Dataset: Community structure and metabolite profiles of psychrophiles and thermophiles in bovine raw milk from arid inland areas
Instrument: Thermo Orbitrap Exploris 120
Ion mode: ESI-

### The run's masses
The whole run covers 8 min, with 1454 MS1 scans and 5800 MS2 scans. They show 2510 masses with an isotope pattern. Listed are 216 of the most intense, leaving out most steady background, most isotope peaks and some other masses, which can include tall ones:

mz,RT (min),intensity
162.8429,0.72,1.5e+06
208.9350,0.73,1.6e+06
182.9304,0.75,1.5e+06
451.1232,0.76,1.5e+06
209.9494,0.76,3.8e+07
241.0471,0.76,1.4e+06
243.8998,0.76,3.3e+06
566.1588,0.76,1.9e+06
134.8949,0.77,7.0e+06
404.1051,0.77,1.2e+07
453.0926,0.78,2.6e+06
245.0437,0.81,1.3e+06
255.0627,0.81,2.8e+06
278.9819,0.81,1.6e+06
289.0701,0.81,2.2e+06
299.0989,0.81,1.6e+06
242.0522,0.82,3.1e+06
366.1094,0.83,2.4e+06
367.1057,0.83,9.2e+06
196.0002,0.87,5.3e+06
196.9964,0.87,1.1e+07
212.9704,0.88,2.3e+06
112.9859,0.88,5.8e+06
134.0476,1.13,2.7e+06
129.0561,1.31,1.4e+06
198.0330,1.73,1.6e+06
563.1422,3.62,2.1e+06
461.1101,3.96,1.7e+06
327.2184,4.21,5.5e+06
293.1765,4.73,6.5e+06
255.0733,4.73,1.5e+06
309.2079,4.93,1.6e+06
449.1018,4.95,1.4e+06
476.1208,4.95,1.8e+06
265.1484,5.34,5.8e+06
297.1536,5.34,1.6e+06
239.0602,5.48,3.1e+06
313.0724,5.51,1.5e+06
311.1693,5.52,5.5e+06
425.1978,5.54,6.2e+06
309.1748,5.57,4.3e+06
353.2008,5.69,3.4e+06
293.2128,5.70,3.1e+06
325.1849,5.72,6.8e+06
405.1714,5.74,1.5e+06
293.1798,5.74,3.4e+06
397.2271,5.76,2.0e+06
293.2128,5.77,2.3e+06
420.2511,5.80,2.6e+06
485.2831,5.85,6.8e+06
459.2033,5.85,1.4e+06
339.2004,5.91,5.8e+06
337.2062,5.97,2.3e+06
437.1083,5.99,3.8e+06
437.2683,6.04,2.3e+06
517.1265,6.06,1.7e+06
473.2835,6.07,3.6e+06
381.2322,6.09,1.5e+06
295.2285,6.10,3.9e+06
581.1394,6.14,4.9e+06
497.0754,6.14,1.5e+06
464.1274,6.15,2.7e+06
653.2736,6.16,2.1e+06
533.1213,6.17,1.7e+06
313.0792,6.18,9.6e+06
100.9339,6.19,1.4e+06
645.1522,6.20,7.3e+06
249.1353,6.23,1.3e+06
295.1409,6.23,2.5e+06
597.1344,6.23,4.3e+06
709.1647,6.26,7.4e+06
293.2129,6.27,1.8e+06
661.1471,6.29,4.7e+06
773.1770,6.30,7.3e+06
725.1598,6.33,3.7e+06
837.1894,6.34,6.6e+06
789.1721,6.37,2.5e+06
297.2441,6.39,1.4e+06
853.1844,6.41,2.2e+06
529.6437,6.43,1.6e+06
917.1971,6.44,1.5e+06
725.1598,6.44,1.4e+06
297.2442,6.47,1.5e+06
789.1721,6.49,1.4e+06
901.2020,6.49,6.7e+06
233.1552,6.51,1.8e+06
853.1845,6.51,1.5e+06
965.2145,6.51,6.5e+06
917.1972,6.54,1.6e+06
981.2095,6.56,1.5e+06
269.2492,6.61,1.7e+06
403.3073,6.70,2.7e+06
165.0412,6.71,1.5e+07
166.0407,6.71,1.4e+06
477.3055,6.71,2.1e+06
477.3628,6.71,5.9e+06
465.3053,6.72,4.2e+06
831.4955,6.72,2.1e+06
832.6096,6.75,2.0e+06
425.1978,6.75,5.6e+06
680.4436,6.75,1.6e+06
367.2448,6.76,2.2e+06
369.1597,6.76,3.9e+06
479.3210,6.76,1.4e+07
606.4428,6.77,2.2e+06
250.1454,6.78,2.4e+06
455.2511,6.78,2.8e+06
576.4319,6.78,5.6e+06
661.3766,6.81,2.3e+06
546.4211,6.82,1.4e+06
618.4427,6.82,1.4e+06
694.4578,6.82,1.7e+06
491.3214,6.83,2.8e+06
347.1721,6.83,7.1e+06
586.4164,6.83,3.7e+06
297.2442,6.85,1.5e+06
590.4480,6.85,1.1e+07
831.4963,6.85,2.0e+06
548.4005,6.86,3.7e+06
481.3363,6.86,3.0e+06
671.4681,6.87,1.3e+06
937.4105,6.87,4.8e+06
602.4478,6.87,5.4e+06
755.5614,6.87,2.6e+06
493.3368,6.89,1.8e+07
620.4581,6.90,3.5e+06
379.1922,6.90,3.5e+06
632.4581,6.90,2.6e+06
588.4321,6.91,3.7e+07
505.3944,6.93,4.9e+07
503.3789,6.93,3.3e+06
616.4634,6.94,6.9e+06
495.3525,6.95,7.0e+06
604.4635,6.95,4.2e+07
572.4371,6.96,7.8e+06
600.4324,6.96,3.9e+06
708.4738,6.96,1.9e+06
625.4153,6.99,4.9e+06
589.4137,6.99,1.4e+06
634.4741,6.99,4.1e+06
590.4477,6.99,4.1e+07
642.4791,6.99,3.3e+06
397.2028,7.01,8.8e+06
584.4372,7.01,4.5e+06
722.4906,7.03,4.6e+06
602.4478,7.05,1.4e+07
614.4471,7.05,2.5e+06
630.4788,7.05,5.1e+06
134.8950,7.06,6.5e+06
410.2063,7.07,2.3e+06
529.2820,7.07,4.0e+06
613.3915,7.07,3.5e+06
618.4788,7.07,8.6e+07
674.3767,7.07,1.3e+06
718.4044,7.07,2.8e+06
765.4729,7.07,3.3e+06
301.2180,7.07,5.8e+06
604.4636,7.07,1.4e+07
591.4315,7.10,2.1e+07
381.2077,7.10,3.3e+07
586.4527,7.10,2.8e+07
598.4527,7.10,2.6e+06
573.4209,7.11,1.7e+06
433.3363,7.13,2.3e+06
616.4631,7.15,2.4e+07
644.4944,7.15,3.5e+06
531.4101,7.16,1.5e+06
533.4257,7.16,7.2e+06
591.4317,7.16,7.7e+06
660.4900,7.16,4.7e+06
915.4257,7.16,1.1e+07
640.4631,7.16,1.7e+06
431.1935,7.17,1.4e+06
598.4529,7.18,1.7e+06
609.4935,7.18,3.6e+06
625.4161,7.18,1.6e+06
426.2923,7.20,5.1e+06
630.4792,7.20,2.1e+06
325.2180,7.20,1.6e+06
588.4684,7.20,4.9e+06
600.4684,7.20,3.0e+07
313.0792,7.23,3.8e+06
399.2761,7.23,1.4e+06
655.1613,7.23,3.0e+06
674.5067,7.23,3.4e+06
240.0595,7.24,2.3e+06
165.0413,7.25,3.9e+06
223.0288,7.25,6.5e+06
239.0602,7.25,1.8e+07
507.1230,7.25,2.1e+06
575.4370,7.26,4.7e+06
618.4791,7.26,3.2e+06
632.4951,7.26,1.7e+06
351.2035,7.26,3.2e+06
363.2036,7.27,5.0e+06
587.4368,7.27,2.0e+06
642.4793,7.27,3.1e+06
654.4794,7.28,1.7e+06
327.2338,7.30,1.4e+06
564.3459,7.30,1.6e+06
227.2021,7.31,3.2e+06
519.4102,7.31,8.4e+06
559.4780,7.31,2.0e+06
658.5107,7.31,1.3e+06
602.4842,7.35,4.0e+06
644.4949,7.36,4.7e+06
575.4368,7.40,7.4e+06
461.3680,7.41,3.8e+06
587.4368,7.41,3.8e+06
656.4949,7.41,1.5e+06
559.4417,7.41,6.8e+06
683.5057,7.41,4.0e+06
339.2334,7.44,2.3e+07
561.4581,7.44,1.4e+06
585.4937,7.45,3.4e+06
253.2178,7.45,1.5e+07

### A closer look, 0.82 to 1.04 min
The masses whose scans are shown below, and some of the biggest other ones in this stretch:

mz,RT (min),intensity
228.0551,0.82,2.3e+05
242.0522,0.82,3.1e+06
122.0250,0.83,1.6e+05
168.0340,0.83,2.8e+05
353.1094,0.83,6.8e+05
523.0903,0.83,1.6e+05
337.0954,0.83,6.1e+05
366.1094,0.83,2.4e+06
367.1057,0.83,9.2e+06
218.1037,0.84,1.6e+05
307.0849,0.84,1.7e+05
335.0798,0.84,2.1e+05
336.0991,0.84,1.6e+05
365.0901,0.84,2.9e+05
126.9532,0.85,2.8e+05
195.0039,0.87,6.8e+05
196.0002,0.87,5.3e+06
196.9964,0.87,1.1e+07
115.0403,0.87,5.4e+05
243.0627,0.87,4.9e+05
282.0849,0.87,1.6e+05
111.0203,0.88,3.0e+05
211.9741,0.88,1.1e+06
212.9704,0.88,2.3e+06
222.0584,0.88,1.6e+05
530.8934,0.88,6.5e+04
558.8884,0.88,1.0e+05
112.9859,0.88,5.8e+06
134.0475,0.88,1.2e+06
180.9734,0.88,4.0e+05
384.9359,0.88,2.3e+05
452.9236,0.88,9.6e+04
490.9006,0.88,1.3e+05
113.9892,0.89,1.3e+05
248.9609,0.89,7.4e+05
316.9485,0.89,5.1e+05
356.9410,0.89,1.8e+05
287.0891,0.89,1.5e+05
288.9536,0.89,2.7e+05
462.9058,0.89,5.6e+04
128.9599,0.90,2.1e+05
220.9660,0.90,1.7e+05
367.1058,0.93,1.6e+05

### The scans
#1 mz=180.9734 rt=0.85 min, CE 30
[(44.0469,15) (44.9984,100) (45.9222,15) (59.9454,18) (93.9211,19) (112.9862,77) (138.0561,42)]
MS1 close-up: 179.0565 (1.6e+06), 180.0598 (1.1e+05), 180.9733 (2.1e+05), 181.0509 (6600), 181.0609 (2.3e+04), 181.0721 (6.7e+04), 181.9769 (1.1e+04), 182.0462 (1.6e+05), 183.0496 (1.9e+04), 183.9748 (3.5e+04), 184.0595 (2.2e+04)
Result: [M-H+HCOONa]- of C2HF3O2, probably Trifluoroacetic acid, O=C(O)C(F)(F)F. This ion alone may not settle the call.

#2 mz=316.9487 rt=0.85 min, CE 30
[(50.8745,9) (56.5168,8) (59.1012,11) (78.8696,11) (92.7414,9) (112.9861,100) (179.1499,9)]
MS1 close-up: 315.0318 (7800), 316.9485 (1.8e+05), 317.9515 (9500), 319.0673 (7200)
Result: Reads as salt cluster ion (C5H5O10Na4-). This scan alone may not settle the call.

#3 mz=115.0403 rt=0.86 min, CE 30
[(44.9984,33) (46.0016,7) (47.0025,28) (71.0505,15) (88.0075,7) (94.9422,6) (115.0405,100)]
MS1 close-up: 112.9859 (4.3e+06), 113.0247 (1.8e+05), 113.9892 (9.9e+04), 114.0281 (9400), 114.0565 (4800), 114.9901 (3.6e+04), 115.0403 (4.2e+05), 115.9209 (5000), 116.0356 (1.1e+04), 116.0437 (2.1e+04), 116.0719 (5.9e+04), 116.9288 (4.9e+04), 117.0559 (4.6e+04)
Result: Neutral losses: CO2 to 71.0505. Assigned ions: 71.0505 C4H7O-, 44.9984 CHO2-. C5H7O3-; most likely C5H8O3 as [M-H]-. No structure assigned.

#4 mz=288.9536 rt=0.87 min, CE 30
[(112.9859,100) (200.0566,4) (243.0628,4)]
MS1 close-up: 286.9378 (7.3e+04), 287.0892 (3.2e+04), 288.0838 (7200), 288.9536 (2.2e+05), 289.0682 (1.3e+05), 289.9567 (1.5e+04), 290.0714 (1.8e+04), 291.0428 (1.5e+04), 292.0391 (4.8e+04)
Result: Reads as salt cluster ion (C4H5O9Na4-).

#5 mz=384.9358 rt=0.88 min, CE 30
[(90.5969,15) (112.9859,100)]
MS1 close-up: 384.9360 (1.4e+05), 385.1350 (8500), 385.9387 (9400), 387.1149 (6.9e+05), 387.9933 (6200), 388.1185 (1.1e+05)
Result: Reads as salt cluster ion (C6O6F9Na2-). This scan alone may not settle the call.

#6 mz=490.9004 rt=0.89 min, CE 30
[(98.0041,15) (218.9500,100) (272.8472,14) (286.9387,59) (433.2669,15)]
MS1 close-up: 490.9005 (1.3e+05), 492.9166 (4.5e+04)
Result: Reads as inorganic or metal-containing ion.

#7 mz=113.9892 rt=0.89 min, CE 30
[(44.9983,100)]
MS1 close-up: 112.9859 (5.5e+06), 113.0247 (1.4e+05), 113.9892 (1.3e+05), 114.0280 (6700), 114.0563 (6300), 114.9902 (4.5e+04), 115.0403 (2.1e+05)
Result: Composition C2F3O2-; not identified further. The selected precursor is its M+1 isotope peak.

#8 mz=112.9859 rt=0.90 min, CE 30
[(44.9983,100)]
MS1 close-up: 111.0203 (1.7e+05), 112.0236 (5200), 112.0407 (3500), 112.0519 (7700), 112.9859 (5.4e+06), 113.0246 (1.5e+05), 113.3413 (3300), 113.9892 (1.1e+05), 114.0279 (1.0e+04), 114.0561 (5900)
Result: Elutes with scan 1, and together they fit one molecule, C2HF3O2, as [M-H+HCOONa]- there and [M-H]- here. So this ion is probably C2F3O2-.

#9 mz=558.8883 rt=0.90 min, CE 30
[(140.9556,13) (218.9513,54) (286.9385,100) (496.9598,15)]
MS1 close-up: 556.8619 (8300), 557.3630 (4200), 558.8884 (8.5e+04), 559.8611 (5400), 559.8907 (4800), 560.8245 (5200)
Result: Reads as inorganic or metal-containing ion.

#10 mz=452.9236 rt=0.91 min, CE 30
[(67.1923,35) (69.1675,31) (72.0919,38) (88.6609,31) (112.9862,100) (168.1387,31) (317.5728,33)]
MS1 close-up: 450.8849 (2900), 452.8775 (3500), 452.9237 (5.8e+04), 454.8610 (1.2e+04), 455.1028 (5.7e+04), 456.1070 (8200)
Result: Reads as inorganic or metal-containing ion. This scan alone may not settle the call.

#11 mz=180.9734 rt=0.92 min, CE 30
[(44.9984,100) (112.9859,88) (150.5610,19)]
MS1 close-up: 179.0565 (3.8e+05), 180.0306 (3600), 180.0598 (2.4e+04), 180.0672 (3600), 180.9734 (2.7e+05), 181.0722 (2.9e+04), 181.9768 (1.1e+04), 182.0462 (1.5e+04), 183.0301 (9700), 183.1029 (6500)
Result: [M-H+HCOONa]- of C2HF3O2, probably Trifluoroacetic acid, O=C(O)C(F)(F)F. Class: Carboxylic acids and derivatives. This ion alone may not settle the call.

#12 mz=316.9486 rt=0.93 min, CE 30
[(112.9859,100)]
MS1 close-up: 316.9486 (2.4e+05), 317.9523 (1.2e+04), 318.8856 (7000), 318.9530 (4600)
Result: Reads as salt cluster ion (C5H5O10Na4-). This scan alone may not settle the call.

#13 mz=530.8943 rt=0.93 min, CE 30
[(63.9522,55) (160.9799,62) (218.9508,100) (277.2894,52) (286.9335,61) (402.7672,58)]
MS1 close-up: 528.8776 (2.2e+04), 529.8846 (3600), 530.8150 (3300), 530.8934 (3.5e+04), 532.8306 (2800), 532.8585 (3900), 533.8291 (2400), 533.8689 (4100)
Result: Reads as inorganic or metal-containing ion.

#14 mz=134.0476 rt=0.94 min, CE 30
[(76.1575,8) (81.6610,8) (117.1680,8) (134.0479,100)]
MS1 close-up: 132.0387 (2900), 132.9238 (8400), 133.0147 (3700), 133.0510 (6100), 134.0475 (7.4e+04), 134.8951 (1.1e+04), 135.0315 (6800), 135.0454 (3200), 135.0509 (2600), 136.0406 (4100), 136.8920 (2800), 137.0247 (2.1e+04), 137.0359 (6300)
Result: Composition C5H4N5-; not identified further. This scan alone may not settle the call.

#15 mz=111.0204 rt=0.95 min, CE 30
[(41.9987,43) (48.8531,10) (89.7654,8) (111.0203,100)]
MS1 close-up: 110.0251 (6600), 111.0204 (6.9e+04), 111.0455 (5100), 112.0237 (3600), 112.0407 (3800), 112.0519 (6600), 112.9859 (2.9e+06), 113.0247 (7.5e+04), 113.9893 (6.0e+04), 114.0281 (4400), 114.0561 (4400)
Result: Composition C4H3N2O2-; not identified further. This scan alone may not settle the call.
Structure candidates for C4H4N2O2 [M-H]-, most likely first:
Uracil, O=c1cc[nH]c(=O)[nH]1: 0.14
other: 0.86

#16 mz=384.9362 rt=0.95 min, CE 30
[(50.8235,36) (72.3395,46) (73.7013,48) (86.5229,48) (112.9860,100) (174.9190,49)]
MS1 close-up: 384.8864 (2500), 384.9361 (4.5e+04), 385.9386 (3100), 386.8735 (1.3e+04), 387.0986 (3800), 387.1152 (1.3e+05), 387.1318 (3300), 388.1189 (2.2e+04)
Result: Reads as salt cluster ion (C6O6F9Na2-). This scan alone may not settle the call.

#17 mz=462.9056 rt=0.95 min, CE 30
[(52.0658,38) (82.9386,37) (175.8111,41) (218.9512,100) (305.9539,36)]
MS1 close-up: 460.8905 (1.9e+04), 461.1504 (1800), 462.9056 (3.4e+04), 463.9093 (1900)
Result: Reads as inorganic or metal-containing ion.

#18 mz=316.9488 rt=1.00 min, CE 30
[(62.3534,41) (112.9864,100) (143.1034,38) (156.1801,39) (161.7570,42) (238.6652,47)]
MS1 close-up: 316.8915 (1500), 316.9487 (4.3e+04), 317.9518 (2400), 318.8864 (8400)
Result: Reads as salt cluster ion (C5H5O10Na4-). This scan alone may not settle the call.

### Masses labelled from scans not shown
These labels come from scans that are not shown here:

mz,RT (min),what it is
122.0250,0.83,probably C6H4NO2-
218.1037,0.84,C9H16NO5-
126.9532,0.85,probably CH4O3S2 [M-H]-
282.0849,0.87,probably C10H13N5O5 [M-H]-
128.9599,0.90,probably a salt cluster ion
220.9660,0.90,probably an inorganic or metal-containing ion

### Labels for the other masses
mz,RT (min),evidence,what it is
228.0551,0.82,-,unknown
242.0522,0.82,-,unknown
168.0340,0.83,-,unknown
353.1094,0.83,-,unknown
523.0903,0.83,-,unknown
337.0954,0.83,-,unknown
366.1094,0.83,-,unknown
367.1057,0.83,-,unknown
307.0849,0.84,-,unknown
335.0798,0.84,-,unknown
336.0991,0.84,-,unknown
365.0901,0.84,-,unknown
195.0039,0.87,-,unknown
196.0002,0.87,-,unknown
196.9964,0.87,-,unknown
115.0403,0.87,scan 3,probably C5H8O3 [M-H]-
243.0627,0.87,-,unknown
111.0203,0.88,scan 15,probably C4H3N2O2-
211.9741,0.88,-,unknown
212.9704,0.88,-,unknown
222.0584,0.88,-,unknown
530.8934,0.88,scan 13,probably an inorganic or metal-containing ion
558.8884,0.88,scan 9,probably an inorganic or metal-containing ion
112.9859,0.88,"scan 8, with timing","probably [M-H]- of the molecule that gives 180.9734 (likely Trifluoroacetic acid), usually a lab contaminant"
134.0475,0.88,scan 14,probably C5H4N5-
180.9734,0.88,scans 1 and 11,"likely Trifluoroacetic acid, C2HF3O2 [M-H+HCOONa]-, usually a lab contaminant"
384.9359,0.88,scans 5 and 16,probably a salt cluster ion
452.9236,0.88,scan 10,probably an inorganic or metal-containing ion
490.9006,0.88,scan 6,probably an inorganic or metal-containing ion
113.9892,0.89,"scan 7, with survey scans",probably an isotope peak of 112.9859
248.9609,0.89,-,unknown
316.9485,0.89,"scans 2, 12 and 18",probably a salt cluster ion
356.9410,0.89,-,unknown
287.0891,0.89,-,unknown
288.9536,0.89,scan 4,probably a salt cluster ion
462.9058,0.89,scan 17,probably an inorganic or metal-containing ion
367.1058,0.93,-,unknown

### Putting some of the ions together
- At 0.88 min, 2 masses probably come from one molecule, likely Trifluoroacetic acid (C2HF3O2), usually a lab contaminant: 180.9734 [M-H+HCOONa]- and 112.9859 [M-H]-.